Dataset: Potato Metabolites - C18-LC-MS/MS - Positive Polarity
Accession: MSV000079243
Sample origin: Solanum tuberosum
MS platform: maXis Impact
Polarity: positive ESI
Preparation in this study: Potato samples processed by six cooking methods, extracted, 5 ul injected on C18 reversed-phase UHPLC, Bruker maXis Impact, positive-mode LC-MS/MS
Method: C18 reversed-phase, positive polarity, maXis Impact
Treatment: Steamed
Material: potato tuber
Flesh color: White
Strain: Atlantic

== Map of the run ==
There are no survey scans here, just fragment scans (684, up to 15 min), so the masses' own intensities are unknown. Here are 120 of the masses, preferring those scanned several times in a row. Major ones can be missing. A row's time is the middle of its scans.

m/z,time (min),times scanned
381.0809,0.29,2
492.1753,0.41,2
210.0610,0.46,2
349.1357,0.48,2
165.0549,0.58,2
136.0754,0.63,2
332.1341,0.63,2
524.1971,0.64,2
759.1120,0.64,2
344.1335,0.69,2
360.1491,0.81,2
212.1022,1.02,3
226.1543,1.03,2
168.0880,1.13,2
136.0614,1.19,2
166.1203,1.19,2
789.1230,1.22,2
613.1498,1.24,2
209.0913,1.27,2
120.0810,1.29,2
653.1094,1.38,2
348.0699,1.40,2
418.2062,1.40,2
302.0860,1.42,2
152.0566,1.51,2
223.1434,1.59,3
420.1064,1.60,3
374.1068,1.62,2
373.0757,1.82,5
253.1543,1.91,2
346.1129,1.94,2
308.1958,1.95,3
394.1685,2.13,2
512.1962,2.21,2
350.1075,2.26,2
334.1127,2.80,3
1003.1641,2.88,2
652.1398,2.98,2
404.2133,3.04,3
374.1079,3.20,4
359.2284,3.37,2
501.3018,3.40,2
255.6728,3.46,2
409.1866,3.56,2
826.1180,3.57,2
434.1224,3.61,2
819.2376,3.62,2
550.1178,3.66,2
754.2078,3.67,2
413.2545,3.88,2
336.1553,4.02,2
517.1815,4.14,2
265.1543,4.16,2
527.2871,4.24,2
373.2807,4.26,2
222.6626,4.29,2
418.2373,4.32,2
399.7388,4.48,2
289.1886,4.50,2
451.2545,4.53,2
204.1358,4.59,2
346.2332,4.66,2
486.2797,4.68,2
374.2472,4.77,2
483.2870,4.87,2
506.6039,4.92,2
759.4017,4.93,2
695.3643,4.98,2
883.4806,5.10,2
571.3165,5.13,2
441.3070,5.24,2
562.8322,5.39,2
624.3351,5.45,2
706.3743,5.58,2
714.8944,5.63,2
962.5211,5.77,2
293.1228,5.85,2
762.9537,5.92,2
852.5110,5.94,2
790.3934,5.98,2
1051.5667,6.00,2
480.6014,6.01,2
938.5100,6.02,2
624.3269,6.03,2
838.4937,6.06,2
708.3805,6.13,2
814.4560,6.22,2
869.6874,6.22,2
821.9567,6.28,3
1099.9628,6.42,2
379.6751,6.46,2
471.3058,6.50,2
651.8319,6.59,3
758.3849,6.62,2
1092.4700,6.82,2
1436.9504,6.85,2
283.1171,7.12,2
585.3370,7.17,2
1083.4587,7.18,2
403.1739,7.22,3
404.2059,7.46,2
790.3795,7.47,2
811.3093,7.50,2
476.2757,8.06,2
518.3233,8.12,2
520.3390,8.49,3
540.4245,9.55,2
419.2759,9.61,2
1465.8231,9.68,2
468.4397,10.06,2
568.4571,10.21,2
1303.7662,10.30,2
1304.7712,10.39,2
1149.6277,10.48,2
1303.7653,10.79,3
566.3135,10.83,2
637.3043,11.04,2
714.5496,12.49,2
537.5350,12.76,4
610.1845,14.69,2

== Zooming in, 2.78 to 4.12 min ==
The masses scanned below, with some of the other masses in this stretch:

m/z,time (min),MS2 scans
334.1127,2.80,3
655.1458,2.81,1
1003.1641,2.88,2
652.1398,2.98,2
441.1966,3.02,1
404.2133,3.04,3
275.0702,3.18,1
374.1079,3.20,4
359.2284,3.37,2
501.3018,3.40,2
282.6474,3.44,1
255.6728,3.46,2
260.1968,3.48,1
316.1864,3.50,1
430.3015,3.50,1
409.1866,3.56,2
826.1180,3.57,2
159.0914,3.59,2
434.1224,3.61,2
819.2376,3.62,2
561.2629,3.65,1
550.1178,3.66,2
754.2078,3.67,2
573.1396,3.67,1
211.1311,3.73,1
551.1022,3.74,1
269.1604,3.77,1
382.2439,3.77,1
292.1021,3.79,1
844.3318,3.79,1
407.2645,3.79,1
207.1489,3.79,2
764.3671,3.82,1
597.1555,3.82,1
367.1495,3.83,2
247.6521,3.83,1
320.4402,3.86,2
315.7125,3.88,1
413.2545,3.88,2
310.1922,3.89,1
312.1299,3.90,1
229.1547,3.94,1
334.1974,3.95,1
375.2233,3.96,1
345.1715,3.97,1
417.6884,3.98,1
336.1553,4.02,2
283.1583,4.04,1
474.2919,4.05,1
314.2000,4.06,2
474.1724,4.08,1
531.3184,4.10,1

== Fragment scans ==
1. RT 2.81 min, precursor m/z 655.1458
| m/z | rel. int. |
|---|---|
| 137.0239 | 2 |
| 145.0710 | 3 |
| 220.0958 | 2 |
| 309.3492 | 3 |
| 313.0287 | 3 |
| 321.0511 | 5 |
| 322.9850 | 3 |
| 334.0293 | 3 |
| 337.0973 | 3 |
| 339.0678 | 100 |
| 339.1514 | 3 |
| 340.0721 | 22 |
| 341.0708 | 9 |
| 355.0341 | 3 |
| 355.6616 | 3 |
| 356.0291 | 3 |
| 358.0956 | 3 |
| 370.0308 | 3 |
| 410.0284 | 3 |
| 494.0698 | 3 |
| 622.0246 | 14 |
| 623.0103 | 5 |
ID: Tentative composition C26H32NaO18+. This scan alone may not settle the call.
Assigned peaks: 341.0708 C11H17O12+

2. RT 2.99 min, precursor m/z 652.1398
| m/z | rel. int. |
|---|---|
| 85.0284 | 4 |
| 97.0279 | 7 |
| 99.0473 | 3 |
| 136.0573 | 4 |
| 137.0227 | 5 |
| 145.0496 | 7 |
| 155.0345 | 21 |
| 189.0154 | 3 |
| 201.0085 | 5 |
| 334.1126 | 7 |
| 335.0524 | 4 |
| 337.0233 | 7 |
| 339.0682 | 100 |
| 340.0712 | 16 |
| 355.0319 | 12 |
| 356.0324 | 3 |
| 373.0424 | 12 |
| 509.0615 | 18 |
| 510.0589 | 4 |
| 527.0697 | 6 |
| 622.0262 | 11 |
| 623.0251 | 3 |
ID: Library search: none. Formula candidates: C21H36NO18P2+ 0.13.

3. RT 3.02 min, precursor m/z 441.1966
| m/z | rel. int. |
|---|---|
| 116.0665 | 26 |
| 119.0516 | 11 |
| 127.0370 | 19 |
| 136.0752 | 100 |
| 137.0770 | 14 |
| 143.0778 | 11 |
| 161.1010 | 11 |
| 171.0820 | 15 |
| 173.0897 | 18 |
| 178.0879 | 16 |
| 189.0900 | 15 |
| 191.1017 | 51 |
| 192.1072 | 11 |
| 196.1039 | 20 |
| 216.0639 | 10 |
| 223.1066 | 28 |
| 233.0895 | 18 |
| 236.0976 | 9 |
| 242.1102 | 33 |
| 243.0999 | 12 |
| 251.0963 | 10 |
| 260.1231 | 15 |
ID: Tentative composition C19H29N4O8+.
Assigned peaks: 260.1231 C10H18N3O5+ | 251.0963 C7H15N4O6+ | 243.0999 C15H15O3+ | 223.1066 C11H15N2O3+ | 216.0639 C12H10NO3+ | 191.1017 C7H15N2O4+ | 189.0900 C12H13O2+ | 136.0752 C8H10NO+ | 127.0370 C4H5N3O2+•

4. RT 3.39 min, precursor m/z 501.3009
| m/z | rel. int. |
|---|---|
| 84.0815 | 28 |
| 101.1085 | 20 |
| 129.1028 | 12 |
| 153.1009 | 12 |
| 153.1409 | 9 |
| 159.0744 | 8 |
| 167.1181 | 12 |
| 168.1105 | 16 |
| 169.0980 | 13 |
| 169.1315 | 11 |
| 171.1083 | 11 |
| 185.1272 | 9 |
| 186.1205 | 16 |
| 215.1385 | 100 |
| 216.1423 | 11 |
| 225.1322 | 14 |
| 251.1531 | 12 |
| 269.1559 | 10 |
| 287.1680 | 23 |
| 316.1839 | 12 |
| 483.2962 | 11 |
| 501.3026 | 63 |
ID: Tentative composition C22H41N6O7+. This scan alone may not settle the call.
Assigned peaks: 501.3026 C22H41N6O7+ (precursor) | 287.1680 C7H23N6O6+ | 269.1559 C7H21N6O5+ | 251.1531 C17H19N2+ | 215.1385 C10H19N2O3+ | 185.1272 C9H17N2O2+ | 168.1105 C6H12N6+• | 167.1181 C9H15N2O+ | 153.1009 C8H13N2O+ | 84.0815 C5H10N+

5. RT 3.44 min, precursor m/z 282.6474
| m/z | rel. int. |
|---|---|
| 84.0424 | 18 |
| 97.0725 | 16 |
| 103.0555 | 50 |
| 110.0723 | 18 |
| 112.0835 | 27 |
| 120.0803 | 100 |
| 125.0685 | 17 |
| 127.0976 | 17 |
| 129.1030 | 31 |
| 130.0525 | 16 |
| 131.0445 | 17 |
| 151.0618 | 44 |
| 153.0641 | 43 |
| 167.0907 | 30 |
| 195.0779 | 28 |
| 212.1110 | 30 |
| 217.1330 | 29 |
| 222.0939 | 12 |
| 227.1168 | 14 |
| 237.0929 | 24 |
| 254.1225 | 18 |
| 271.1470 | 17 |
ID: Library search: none. No formula scored well.

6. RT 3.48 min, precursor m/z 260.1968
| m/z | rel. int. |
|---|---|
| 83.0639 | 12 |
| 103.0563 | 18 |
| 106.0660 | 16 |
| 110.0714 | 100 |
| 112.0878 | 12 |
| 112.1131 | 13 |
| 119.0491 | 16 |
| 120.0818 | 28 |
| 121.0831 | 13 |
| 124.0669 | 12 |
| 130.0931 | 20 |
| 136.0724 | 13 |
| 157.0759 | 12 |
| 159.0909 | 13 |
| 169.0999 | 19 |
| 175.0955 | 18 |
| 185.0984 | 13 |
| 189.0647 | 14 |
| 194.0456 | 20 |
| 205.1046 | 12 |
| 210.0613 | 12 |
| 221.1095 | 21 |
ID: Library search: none. No formula scored well.

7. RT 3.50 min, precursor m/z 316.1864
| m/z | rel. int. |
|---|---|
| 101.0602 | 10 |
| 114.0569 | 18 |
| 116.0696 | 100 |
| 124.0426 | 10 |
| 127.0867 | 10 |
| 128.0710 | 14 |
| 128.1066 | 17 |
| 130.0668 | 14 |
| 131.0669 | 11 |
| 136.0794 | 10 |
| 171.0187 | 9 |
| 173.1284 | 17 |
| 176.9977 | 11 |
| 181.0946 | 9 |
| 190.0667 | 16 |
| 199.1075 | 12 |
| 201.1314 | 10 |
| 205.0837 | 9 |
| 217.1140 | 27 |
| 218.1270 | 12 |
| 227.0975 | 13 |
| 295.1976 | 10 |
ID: Ion C14H26N3O5+, likely [M+H]+ of C14H25N3O5; structure open.
Assigned peaks: 218.1270 C12H16N3O+ | 205.0837 C12H13O3+ | 199.1075 C9H15N2O3+ | 173.1284 C8H17N2O2+ | 128.1066 C7H14NO+ | 128.0710 C6H10NO2+ | 127.0867 C6H11N2O+ | 116.0696 C5H10NO2+ | 101.0602 C5H9O2+
Structure candidates for C14H25N3O5 [M+H]+, most likely first: Thr-Val-Pro, CC(C)C(NC(=O)C(N)C(C)O)C(=O)N1CCCC1C(=O)O 0.15 | Leu-Ser-Pro, CC(C)CC(N)C(=O)NC(CO)C(=O)N1CCCC1C(=O)O 0.10 | Ser-Leu-Pro, CC(C)CC(NC(=O)C(N)CO)C(=O)N1CCCC1C(=O)O 0.09 | Ser-Ile-Pro, CCC(C)C(NC(=O)C(N)CO)C(=O)N1CCCC1C(=O)O 0.08 | Val-Thr-Pro, CC(C)C(N)C(=O)NC(C(=O)N1CCCC1C(=O)O)C(C)O 0.06 | something else 0.52

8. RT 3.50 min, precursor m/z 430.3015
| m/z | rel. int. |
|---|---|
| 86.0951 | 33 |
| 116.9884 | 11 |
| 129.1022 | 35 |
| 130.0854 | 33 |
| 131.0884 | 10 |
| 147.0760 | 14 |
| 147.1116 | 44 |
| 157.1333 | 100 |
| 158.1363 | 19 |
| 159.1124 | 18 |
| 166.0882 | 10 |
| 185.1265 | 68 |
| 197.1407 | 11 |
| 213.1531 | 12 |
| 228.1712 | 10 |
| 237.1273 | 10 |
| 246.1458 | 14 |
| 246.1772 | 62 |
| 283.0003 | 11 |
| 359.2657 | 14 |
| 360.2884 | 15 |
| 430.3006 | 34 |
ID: Tentative composition C20H40N5O5+.
Assigned peaks: 430.3006 C20H40N5O5+ (precursor) | 359.2657 C17H35N4O4+ | 159.1124 C7H15N2O2+ | 157.1333 C8H17N2O+ | 147.1116 C6H15N2O2+ | 147.0760 C5H11N2O3+ | 130.0854 C6H12NO2+ | 86.0951 C5H12N+

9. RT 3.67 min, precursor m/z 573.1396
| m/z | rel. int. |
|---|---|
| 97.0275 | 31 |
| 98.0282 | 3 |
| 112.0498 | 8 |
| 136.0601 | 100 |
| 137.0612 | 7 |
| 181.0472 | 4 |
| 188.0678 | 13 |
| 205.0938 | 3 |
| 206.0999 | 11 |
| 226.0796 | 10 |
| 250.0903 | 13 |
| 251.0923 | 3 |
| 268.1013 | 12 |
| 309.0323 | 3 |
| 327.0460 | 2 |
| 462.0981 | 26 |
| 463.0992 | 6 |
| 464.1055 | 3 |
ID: Ion C19H26N8O11P+, likely [M+H]+ of C19H25N8O11P; structure open. Likely class: Pyrimidine nucleotides.
Assigned peaks: 112.0498 C4H6N3O+ | 97.0275 C5H5O2+
Structure candidates for C19H25N8O11P [M+H]+, most likely first: Nc1ccn(C2OC(COP(=O)(O)OC3C(CO)OC(n4cnc5c(N)ncnc54)C3O)C(O)C2O)c(=O)n1 0.17 | Nc1ccn(C2OC(COP(=O)(O)OC3C(O)C(CO)OC3n3cnc4c(N)ncnc43)C(O)C2O)c(=O)n1 0.15 | Nc1ccn(C2OC(CO)C(O)C2OP(=O)(O)OCC2OC(n3cnc4c(N)ncnc43)C(O)C2O)c(=O)n1 0.13 | CpA, Nc1ccn(C2OC(CO)C(OP(=O)(O)OCC3OC(n4cnc5c(N)ncnc54)C(O)C3O)C2O)c(=O)n1 0.05 | something else 0.50

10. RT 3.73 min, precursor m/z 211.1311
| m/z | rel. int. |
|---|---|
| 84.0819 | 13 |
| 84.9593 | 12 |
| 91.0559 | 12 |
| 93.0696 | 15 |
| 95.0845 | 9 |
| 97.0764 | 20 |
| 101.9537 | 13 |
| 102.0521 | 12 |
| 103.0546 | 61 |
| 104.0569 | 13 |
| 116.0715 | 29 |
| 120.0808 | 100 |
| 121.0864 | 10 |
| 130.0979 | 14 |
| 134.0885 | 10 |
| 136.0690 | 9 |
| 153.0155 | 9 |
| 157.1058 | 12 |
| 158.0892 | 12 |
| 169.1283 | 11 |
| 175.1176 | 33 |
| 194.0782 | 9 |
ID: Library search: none. No formula scored well. By mass alone: 93.0696 C7H9+.

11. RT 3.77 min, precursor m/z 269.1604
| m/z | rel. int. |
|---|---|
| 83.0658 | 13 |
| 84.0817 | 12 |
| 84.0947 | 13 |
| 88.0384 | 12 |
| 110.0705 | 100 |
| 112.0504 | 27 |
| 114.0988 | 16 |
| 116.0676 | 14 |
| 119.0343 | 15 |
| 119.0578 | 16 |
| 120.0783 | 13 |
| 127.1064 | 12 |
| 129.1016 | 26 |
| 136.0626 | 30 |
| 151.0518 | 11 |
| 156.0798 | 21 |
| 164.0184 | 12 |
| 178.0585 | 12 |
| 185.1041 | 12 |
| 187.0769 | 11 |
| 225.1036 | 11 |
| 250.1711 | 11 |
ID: Ion C12H21N4O3+, likely [M+H]+ of C12H20N4O3; structure open. This scan alone may not settle the call.
Assigned peaks: 156.0798 C11H10N+ | 136.0626 C7H8N2O+• | 119.0343 C5H3N4+ | 112.0504 C4H6N3O+ | 110.0705 C5H8N3+ | 88.0384 C3H6NO2+ | 84.0817 C5H10N+

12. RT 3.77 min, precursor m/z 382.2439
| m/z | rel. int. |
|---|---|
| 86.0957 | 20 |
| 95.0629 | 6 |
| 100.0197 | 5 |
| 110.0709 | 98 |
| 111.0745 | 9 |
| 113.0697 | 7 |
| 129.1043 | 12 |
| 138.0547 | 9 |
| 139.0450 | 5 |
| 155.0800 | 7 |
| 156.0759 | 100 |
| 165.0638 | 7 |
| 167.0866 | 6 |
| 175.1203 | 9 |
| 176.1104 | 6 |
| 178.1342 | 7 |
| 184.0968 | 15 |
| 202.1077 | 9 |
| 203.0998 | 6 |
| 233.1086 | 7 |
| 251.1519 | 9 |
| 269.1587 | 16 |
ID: Tentative composition C18H32N5O4+. This scan alone may not settle the call.
Assigned peaks: 269.1587 C12H21N4O3+ | 251.1519 C17H19N2+ | 184.0968 C9H14NO3+ | 178.1342 C10H16N3+ | 156.0759 C6H10N3O2+ | 138.0547 C7H8NO2+ | 113.0697 C5H9N2O+ | 110.0709 C5H8N3+ | 86.0957 C5H12N+

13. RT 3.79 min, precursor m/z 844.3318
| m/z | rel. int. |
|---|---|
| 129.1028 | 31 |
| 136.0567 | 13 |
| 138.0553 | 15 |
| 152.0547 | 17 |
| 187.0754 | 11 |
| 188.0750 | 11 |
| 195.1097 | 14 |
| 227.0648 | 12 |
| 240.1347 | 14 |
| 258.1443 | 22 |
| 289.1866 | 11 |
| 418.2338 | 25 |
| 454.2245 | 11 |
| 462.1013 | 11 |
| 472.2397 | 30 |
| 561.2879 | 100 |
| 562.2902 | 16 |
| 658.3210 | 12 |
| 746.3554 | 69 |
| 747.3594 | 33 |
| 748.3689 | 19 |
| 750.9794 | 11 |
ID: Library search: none. No formula scored well. Losses from the precursor: H3PO4 to 746.3554. By mass alone: 138.0553 C7H8NO2+.

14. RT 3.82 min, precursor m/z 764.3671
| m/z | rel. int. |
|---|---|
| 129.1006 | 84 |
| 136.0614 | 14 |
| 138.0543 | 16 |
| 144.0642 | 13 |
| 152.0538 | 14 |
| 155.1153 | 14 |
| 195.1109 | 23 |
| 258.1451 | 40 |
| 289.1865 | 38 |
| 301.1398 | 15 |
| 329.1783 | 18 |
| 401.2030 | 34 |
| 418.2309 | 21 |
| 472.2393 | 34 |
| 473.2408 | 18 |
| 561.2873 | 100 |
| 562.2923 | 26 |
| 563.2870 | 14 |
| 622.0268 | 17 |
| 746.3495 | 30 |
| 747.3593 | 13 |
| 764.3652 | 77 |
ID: [M+H]+ of C31H53N7O15; a weak lead is CC(=O)NC1C(O)OC(CO)C(O)C1OC(C)C(=O)NC(C)C(=O)NC(CCC(=O)NC(CCCCN)C(=O)NC(C)C(=O)NC(C)C(=O)O)C(=O)O or something close to it. Likely class: Polypeptides.
Assigned peaks: 764.3652 C31H54N7O15+ (precursor) | 747.3593 C31H53N7O14+• | 746.3495 C31H52N7O14+ | 561.2873 C23H41N6O10+ | 473.2408 C17H37N4O11+ | 289.1865 C12H25N4O4+ | 144.0642 C6H10NO3+ | 138.0543 C7H8NO2+ | 136.0614 C5H6N5+

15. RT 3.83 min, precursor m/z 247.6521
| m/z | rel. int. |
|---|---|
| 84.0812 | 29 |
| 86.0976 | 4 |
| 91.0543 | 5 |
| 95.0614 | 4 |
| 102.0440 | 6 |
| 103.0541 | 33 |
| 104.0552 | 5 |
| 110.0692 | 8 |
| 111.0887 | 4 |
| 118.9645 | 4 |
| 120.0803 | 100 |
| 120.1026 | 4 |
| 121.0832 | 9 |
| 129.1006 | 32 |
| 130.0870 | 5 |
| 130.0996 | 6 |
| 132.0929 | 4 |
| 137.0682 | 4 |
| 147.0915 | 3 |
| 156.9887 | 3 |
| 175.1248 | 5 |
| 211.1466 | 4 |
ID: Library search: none. No formula scored well.

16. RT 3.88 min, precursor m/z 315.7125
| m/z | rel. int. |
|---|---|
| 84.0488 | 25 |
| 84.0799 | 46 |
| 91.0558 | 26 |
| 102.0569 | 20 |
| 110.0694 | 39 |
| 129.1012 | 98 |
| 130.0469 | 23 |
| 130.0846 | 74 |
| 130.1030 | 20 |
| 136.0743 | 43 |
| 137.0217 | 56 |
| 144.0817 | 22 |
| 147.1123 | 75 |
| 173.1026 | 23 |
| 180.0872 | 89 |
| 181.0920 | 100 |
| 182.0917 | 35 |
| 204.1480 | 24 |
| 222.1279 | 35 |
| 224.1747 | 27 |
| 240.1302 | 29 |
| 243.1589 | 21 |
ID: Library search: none. No formula scored well. By mass alone: 84.0799 C5H10N+. Possible markers: 84.0799 (lysine or pipecolate immonium).

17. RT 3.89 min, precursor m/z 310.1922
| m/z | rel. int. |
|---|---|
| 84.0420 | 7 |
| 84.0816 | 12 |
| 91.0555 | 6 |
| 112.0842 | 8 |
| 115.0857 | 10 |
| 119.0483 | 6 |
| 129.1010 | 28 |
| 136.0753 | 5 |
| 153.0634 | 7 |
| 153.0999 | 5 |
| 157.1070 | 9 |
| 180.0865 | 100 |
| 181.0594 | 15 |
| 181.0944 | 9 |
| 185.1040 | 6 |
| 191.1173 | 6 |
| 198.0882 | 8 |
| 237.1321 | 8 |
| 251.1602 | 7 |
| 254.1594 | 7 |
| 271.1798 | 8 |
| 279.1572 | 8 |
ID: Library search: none. No formula scored well. By mass alone: 115.0857 C5H11N2O+, 84.0816 C5H10N+.

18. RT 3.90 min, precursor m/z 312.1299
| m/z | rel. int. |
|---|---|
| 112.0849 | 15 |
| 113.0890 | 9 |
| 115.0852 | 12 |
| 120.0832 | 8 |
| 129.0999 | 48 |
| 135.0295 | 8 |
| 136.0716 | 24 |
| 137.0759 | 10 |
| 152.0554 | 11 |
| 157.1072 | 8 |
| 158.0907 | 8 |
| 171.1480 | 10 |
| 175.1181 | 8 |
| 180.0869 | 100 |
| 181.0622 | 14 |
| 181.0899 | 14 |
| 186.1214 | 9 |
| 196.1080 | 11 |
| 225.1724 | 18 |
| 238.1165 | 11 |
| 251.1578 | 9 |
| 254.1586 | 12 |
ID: Tentative composition C12H18N5O5+.
Assigned peaks: 238.1165 C11H16N3O3+ | 196.1080 C9H14N3O2+ | 181.0622 C11H7N3+• | 180.0869 C7H10N5O+ | 175.1181 C6H15N4O2+ | 158.0907 C6H12N3O2+ | 157.1072 C6H13N4O+ | 136.0716 C3H10N3O3+
Structure candidates for C12H17N5O5 [M+H]+, most likely first: N2,N2-Dimethylguanosine, CN(C)c1nc2c(ncn2C2OC(CO)C(O)C2O)c(=O)[nH]1 0.36 | something else 0.64

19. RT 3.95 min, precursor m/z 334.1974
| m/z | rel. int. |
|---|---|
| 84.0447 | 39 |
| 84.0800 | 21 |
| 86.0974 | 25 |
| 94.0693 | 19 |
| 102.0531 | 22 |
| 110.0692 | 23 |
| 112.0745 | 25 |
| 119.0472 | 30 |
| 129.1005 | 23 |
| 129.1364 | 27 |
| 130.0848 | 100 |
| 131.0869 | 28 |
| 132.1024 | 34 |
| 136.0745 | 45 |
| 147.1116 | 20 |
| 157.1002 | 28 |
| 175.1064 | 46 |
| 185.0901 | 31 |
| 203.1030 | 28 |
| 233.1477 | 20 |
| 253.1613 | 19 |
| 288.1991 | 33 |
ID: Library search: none. Formula candidates: C14H28N3O6+ 0.14. By mass alone: 147.1116 C6H15N2O2+, 132.1024 C6H14NO2+, 86.0974 C5H12N+, 84.0800 C5H10N+, 84.0447 C4H6NO+. Possible markers: 86.0974 (leucine or isoleucine immonium), 84.0800 (lysine or pipecolate immonium), 84.0447 (glutamate or glutamine fragment).

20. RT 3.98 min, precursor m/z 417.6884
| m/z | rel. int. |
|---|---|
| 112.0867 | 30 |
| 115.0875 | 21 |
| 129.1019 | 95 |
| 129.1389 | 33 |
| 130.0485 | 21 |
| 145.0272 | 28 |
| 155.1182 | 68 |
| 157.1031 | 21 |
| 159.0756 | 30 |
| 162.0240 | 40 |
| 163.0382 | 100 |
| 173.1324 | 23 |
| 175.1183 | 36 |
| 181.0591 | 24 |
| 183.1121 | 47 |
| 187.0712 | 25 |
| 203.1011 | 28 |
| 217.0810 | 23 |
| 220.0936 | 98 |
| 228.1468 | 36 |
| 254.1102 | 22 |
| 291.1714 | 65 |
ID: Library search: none. No formula scored well. By mass alone: 173.1324 C13H17+, 159.0756 C6H11N2O3+, 155.1182 C8H15N2O+, 129.1389 C7H17N2+.

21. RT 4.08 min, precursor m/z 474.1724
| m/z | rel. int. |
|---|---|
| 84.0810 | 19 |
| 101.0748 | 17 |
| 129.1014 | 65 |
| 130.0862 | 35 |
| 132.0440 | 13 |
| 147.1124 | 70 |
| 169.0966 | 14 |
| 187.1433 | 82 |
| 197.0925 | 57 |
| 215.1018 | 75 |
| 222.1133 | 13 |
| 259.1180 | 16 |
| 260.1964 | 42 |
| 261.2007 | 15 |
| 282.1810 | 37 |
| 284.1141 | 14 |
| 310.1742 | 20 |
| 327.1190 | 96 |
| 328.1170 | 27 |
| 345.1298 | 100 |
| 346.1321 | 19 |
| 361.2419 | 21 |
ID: Tentative composition C20H24N7O7+.
Assigned peaks: 345.1298 C15H17N6O4+ | 222.1133 C12H16NO3+ | 197.0925 C9H13N2O3+ | 169.0966 C8H13N2O2+ | 147.1124 C6H15N2O2+ | 132.0440 C8H6NO+ | 130.0862 C6H12NO2+ | 84.0810 C5H10N+
Structure candidates for C20H23N7O7 [M+H]+, most likely first: 10-Formyltetrahydrofolate, Nc1nc2c(c(=O)[nH]1)NC(CN(C=O)c1ccc(C(=O)NC(CCC(=O)O)C(=O)O)cc1)CN2 0.22 | Folinic acid, Nc1nc(=O)c2c([nH]1)NCC(CNc1ccc(C(=O)NC(CCC(=O)O)C(=O)O)cc1)N2C=O 0.17 | CN1C(=O)c2nc(N)nc(=O)n2CC1CNc1ccc(C(=O)NC(CCC(=O)O)C(=O)O)cc1 0.04 | something else 0.57

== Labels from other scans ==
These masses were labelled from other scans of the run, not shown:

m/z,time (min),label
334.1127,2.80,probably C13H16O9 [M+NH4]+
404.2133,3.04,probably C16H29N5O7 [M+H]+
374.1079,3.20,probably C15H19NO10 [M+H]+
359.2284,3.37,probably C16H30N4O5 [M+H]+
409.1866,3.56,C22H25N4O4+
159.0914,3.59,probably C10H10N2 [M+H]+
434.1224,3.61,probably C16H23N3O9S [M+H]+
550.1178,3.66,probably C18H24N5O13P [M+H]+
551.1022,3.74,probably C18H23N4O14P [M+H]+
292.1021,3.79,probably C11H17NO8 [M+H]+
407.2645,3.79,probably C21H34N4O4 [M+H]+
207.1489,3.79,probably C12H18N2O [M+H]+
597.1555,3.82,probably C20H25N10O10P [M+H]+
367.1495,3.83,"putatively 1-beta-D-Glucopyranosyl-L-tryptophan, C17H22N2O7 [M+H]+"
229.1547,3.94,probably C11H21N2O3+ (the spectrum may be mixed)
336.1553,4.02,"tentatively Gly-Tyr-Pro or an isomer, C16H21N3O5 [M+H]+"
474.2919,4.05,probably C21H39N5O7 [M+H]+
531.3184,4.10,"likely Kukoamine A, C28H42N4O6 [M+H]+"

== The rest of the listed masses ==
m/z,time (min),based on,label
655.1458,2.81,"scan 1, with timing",probably [2M+Na]+ of the molecule that gives 334.1127 (C13H16O9)
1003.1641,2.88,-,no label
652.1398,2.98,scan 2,no label
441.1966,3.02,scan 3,tentatively C19H29N4O8+
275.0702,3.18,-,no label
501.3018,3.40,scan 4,tentatively C22H41N6O7+
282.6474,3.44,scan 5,no label
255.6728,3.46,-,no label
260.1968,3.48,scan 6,no label
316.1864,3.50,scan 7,probably C14H25N3O5 [M+H]+
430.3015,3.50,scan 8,tentatively C20H40N5O5+
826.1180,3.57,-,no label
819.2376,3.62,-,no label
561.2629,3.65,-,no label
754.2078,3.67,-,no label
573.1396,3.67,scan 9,probably C19H25N8O11P [M+H]+
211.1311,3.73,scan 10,no label
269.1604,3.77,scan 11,probably C12H20N4O3 [M+H]+
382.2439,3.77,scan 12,tentatively C18H32N5O4+
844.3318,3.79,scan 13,no label
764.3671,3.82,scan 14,"tentatively CC(=O)NC1C(O)OC(CO)C(O)C1OC(C)C(=O)NC(C)C(=O)NC(CCC(=O)NC(CCCCN)C(=O)NC(C)C(=O)NC(C)C(=O)O)C(=O)O or an isomer, C31H53N7O15 [M+H]+"
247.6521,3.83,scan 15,no label
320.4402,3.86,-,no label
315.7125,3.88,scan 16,no label
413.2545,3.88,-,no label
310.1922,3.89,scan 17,no label
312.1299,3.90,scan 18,tentatively C12H18N5O5+
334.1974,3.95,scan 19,no label
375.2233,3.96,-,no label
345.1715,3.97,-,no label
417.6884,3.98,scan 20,no label
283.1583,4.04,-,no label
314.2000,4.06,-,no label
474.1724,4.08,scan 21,tentatively C20H24N7O7+

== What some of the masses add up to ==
- At 2.80 min, 2 masses probably come from one molecule, C13H16O9: 334.1127 [M+NH4]+ and 655.1458 [2M+Na]+.